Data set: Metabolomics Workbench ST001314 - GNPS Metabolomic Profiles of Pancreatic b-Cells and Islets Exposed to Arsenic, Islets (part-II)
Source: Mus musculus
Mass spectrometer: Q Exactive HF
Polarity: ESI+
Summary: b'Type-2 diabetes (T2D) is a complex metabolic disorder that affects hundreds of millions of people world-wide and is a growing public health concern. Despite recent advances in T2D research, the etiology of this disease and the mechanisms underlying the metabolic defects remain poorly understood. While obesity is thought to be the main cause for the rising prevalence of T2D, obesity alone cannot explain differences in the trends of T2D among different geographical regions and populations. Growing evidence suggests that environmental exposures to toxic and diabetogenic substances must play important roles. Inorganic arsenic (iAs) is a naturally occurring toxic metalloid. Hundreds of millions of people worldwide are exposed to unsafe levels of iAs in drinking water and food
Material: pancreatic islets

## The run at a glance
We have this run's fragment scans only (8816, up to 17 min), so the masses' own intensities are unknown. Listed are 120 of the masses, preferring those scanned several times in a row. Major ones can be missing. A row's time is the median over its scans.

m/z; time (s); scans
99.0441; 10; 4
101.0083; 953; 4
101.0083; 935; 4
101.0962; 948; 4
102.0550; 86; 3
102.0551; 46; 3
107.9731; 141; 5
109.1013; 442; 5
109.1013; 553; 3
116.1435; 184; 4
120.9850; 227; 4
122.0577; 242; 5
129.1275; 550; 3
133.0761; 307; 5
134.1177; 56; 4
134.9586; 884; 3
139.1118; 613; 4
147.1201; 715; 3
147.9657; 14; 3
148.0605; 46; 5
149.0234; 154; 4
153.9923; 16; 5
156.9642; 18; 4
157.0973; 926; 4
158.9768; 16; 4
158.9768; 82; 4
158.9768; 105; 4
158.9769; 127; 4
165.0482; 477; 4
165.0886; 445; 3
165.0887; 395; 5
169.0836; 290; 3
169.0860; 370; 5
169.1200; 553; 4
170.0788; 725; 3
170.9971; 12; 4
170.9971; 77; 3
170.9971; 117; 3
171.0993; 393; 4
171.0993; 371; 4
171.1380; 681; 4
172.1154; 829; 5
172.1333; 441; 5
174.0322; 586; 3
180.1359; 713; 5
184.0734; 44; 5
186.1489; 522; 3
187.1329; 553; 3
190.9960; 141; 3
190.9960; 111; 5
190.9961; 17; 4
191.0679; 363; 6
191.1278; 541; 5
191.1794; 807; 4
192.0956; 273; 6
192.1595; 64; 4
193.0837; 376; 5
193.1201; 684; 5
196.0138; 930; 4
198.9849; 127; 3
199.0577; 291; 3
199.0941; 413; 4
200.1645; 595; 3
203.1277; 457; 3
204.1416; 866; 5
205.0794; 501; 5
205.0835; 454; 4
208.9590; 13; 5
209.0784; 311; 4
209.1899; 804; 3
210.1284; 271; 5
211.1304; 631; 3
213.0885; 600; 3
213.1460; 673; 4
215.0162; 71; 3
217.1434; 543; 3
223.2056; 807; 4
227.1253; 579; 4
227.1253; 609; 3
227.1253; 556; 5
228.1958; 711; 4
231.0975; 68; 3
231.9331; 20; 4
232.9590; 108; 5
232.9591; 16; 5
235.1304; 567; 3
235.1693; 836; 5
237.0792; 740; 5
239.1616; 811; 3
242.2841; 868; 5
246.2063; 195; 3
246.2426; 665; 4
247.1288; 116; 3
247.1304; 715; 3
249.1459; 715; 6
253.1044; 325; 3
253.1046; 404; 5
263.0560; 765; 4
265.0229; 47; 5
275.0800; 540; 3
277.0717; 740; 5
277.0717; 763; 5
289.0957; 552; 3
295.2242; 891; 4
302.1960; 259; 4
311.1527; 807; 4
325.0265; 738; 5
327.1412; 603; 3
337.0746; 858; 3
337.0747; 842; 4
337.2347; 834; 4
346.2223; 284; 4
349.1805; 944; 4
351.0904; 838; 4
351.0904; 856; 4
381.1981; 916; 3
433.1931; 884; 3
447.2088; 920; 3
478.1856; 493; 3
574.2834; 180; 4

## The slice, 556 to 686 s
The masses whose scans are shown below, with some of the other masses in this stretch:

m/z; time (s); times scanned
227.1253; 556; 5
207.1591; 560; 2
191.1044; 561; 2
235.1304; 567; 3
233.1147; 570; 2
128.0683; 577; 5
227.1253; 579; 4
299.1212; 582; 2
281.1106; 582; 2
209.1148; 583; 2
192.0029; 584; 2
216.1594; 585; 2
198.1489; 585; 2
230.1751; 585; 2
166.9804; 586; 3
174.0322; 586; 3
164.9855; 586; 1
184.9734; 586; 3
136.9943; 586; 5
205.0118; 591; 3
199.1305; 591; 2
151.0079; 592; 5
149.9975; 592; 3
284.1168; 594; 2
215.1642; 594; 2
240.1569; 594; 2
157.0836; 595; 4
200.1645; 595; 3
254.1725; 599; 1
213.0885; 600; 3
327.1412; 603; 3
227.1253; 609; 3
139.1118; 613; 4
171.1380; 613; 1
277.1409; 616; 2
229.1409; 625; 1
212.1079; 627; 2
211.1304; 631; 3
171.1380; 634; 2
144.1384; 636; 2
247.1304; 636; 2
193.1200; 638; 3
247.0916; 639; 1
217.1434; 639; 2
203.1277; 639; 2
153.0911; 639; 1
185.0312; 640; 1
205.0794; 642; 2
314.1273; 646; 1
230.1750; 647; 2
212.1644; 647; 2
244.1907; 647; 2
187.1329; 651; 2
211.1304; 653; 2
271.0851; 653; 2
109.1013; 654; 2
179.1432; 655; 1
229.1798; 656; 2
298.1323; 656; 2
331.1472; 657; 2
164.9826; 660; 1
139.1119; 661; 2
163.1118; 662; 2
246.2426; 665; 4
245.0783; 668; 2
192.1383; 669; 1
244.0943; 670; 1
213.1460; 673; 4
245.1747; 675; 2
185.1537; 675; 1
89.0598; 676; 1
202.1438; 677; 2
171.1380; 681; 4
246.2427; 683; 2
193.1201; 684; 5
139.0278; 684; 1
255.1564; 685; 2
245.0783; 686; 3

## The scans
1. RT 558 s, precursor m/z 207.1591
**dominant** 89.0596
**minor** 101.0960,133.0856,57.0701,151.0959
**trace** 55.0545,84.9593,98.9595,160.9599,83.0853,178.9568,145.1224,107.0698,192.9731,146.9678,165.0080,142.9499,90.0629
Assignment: C10H22O4, seen as [M+H]+; assigned to Triethylene glycol monobutyl ether, CCCCOCCOCCOCCO. Confidence 0.94. Class: Organooxygen compounds.
Structure candidates for C10H22O4 [M+H]+, most likely first:
Triethylene glycol monobutyl ether, CCCCOCCOCCOCCO, p=94%
other, p=6%
Fragment ions:
151.0959 = C6H15O4+ from *OCCOCCOCCO
145.1224 = C8H17O2+ from *CCOCCOCCCC
133.0856 = C6H13O3+ from *CCOCCOCCO
101.0960 = C6H13O+ from *CCOCCCC
89.0596 = C4H9O2+ from *CCOCCO
83.0853 = C6H11+
57.0701 = C4H9+ from *CCCC
55.0545 = C4H7+

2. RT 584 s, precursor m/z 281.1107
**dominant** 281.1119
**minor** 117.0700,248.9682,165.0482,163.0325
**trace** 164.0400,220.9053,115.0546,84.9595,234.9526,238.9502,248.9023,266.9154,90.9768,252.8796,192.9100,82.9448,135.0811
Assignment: Ion formula C17H17N2S+; adduct and structure open. Another ion of the same compound would help confirm this.

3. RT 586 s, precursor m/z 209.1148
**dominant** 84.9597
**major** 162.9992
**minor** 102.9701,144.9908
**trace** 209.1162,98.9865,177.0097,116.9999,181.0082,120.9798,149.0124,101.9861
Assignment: Tentative composition C10H18NaO3+. Another ion of the same compound would help confirm this. Much of the strong signal is not assigned to this ion.

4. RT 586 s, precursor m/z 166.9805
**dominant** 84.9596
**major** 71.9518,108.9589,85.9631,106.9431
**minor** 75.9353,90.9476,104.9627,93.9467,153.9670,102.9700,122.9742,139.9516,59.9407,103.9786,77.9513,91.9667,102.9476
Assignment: Likely inorganic or metal-containing ion. Confidence 0.80.

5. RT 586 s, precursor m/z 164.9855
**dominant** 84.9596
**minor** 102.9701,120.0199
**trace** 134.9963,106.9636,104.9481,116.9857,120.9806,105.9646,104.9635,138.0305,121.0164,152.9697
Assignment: Likely inorganic or metal-containing ion. Confidence 0.80.

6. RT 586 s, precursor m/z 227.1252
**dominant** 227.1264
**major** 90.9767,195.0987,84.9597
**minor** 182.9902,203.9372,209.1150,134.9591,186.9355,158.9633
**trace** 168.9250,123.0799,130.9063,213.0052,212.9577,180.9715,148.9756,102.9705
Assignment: C10H20NaO4+; most likely C10H20O4 as [M+Na]+. No structure assigned. Much of the strong signal is not assigned to this ion.

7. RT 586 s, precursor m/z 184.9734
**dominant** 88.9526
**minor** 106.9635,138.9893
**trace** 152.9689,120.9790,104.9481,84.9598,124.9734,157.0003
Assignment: Likely inorganic or metal-containing ion. Confidence 0.80.

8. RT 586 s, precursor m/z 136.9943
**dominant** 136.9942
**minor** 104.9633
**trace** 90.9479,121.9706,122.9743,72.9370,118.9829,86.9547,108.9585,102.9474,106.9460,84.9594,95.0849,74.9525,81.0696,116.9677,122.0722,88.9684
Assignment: Likely inorganic or metal-containing ion. Confidence 0.80.

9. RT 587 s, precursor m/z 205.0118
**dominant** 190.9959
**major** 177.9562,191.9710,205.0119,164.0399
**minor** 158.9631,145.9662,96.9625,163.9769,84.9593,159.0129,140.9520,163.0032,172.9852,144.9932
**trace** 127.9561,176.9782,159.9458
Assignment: Likely inorganic or metal-containing ion. Confidence 0.80.

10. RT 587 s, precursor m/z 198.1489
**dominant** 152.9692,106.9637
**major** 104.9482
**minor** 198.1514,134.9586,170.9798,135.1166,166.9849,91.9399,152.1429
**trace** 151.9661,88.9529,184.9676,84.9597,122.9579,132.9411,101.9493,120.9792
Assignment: Ion formula C11H20NO2+; adduct and structure open. This scan alone may not settle the call. Much of the strong signal is not assigned to this ion.

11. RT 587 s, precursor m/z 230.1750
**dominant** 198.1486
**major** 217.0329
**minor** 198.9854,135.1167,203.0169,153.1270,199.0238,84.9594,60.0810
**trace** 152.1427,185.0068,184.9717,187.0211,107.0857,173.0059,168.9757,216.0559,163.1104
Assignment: C12H24NO3+; most likely C12H23NO3 as [M+H]+. No structure assigned. Confidence 0.85.
Fragment ions:
198.1486 = C11H20NO2+ loss of CH4O
153.1270 = C10H17O+ loss of C2H7NO2
152.1427 = C10H18N+ loss of C2H6O3
135.1167 = C10H15+
107.0857 = C8H11+
60.0810 = C3H10N+

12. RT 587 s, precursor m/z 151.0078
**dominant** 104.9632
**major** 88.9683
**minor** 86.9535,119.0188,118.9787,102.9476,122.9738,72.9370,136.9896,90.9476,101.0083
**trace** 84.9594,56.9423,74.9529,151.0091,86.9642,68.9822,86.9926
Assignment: Likely inorganic or metal-containing ion. Confidence 0.80.

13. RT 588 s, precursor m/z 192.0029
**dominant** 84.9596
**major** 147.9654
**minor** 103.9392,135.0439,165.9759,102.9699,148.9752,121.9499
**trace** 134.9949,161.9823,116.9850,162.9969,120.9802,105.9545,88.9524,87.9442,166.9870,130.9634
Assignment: Likely inorganic or metal-containing ion. Confidence 0.80.

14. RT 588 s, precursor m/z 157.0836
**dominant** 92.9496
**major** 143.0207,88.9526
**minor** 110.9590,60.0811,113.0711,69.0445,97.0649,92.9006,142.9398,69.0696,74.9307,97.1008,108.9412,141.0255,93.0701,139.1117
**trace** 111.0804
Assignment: Tentative composition C6H14NaO3+. This spectrum alone may not be enough to confirm it.

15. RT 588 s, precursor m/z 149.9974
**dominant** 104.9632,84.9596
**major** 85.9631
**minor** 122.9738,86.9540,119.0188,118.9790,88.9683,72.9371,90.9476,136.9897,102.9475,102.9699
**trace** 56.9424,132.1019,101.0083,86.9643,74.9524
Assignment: Likely inorganic or metal-containing ion. Confidence 0.80.

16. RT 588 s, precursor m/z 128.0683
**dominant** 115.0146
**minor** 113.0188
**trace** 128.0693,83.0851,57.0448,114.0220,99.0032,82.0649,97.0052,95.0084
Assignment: Ion formula C4H11NNaO2+; adduct and structure open. Another ion of the same compound would help confirm this. Much of the strong signal is not assigned to this ion.

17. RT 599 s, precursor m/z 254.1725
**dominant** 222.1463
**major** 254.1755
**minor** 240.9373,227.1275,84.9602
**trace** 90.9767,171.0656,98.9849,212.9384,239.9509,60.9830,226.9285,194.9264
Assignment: Losses from the precursor: CH4O to 222.1463.

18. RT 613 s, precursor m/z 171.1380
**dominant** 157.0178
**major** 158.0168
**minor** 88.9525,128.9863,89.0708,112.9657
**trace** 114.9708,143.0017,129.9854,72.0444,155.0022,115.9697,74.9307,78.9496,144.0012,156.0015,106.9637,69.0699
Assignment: Tentative composition C10H19O2+. This spectrum alone may not be enough to confirm it. Much of the strong signal is not assigned to this ion.

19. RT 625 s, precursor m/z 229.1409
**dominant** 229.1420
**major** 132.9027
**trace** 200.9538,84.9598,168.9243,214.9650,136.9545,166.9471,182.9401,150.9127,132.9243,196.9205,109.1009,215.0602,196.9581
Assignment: Tentative composition C10H22NaO4+. Another ion of the same compound would help confirm this.

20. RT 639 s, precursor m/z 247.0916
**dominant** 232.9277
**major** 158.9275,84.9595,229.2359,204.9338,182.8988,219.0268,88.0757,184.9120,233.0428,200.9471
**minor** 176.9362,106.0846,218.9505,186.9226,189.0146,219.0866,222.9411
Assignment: Unassigned.

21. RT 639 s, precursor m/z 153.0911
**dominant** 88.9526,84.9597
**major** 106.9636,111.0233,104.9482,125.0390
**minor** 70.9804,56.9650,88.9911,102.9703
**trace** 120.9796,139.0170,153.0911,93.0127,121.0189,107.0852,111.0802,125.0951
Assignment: Tentative composition C9H13O2+. This spectrum alone may not be enough to confirm it. Much of the strong signal is not assigned to this ion.

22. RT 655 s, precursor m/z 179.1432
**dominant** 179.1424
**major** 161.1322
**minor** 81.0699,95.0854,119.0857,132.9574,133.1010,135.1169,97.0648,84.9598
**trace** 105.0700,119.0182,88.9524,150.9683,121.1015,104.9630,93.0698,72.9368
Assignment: Ion formula C12H19O+; adduct and structure open. Possibly formed in the source. Confidence 0.99.
Fragment ions:
179.1424 = C12H19O+ precursor
161.1322 = C12H17+ loss of H2O
135.1169 = C10H15+ loss of C2H4O
133.1010 = C10H13+ loss of C2H6O
121.1015 = C9H13+ loss of C3H6O
119.0857 = C9H11+ loss of C3H8O
105.0700 = C8H9+ loss of C4H10O
97.0648 = C6H9O+ loss of C6H10
95.0854 = C7H11+ loss of C5H8O
93.0698 = C7H9+ loss of C5H10O
81.0699 = C6H9+ loss of C6H10O

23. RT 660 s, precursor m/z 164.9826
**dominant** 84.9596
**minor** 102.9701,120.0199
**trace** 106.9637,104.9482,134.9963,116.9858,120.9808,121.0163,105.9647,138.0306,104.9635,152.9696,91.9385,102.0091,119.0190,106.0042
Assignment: Likely inorganic or metal-containing ion. Confidence 0.80.

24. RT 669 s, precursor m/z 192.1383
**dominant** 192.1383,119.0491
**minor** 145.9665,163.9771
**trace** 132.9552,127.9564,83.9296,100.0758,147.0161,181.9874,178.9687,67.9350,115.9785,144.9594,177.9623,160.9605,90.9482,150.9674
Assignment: Ion formula C12H18NO+; adduct and structure open. Confidence 0.99. Class: Benzene and substituted derivatives.
Fragment ions:
192.1383 = C12H18NO+ precursor
119.0491 = C8H7O+ loss of C4H11N
100.0758 = C5H10NO+ loss of C7H8

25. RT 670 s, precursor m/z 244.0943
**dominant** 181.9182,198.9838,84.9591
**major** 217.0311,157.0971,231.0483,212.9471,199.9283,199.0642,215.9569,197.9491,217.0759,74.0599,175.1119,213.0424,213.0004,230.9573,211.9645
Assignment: No annotation.

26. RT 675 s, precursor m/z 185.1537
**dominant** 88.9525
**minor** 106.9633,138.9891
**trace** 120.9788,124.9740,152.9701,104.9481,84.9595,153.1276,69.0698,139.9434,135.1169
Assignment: Tentative composition C11H21O2+. Much of the strong signal is not assigned to this ion.

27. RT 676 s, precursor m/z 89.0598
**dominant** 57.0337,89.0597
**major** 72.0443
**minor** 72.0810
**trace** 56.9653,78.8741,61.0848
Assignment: C4H9O2+; most likely C4H8O2 as [M+H]+. No structure assigned. Confidence 0.96.
Structure candidates for C4H8O2 [M+H]+, most likely first:
Methyl propionate, CCC(=O)OC, p=39%
other, p=61%
Fragment ions:
89.0597 = C4H9O2+ precursor
57.0337 = C3H5O+ loss of CH4O

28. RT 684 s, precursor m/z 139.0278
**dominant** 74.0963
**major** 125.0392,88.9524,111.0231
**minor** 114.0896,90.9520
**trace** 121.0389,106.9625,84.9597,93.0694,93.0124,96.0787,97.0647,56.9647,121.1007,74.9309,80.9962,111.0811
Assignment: Unknown.

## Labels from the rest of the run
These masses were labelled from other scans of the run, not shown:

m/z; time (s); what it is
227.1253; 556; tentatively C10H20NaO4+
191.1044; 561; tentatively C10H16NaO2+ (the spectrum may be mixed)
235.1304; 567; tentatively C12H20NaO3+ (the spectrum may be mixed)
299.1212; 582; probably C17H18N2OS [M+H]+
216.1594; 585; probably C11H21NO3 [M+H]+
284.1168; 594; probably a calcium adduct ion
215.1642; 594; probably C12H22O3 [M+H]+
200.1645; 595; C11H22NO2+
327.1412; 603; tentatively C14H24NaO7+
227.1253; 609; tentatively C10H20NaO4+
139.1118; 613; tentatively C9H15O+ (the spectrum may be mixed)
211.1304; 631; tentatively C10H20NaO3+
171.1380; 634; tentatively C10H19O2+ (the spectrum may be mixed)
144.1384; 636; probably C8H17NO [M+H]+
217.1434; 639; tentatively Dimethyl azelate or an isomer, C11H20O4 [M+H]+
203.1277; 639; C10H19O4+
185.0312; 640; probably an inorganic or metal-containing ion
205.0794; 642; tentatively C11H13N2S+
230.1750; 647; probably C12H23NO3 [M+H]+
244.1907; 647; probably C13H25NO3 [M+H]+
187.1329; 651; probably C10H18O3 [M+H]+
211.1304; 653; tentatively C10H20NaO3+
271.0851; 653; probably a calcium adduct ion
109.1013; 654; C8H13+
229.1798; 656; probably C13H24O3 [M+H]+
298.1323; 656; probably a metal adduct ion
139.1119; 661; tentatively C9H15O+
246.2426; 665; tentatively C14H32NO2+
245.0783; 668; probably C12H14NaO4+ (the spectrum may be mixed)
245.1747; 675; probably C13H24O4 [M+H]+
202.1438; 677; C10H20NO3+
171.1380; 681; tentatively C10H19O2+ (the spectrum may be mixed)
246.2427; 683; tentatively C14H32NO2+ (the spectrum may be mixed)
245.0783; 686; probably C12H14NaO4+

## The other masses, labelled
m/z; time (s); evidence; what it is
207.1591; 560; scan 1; Triethylene glycol monobutyl ether, C10H22O4 [M+H]+, usually a lab contaminant
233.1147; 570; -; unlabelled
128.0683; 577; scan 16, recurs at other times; probably C4H11NNaO2+ (the spectrum may be mixed) (perhaps background, or a peak's tail)
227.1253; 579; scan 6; probably C10H20O4 [M+Na]+ (the spectrum may be mixed)
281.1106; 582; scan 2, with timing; probably [M+H-H2O]+ of the molecule that gives 299.1212 (C17H18N2OS)
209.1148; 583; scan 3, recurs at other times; tentatively C10H18NaO3+ (the spectrum may be mixed) (perhaps background, or a peak's tail)
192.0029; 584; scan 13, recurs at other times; probably an inorganic or metal-containing ion (perhaps background, or a peak's tail)
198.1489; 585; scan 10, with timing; probably [M+H-H2O]+ of the molecule that gives 216.1594 (C11H21NO3)
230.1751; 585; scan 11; probably C12H23NO3 [M+H]+
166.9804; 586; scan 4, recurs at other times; probably an inorganic or metal-containing ion (perhaps background, or a peak's tail)
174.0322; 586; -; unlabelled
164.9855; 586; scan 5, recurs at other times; probably an inorganic or metal-containing ion (perhaps background, or a peak's tail)
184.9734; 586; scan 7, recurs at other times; probably an inorganic or metal-containing ion (perhaps background, or a peak's tail)
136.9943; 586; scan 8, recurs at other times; probably an inorganic or metal-containing ion (perhaps background, or a peak's tail)
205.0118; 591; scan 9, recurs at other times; probably an inorganic or metal-containing ion (perhaps background, or a peak's tail)
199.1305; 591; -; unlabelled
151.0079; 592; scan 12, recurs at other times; probably an inorganic or metal-containing ion (perhaps background, or a peak's tail)
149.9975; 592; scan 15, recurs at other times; probably an inorganic or metal-containing ion (perhaps background, or a peak's tail)
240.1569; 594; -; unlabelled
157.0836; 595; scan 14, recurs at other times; tentatively C6H14NaO3+ (perhaps background, or a peak's tail)
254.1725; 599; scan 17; unlabelled
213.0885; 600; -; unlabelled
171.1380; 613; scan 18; tentatively C10H19O2+ (the spectrum may be mixed)
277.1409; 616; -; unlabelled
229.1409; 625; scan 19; tentatively C10H22NaO4+
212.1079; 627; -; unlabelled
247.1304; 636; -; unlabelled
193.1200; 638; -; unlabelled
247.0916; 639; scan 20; unlabelled
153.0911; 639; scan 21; tentatively C9H13O2+ (the spectrum may be mixed)
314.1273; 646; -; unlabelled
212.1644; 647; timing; probably [M+H-H2O]+ of the molecule that gives 230.1750 (C12H23NO3)
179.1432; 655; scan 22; C12H19O+
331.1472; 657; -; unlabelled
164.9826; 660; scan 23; probably an inorganic or metal-containing ion
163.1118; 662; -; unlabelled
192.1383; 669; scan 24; C12H18NO+
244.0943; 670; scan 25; unlabelled
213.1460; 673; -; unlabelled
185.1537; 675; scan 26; tentatively C11H21O2+ (the spectrum may be mixed)
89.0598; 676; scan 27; probably C4H8O2 [M+H]+
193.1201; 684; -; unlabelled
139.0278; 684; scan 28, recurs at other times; unlabelled (perhaps background, or a peak's tail)
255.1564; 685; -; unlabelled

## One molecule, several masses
- At 582 s, 2 masses probably come from one molecule, C17H18N2OS: 299.1212 [M+H]+ and 281.1106 [M+H-H2O]+.
- At 585 s, 2 masses probably come from one molecule, C11H21NO3: 216.1594 [M+H]+ and 198.1489 [M+H-H2O]+.
- At 647 s, 2 masses probably come from one molecule, C12H23NO3: 230.1750 [M+H]+ and 212.1644 [M+H-H2O]+.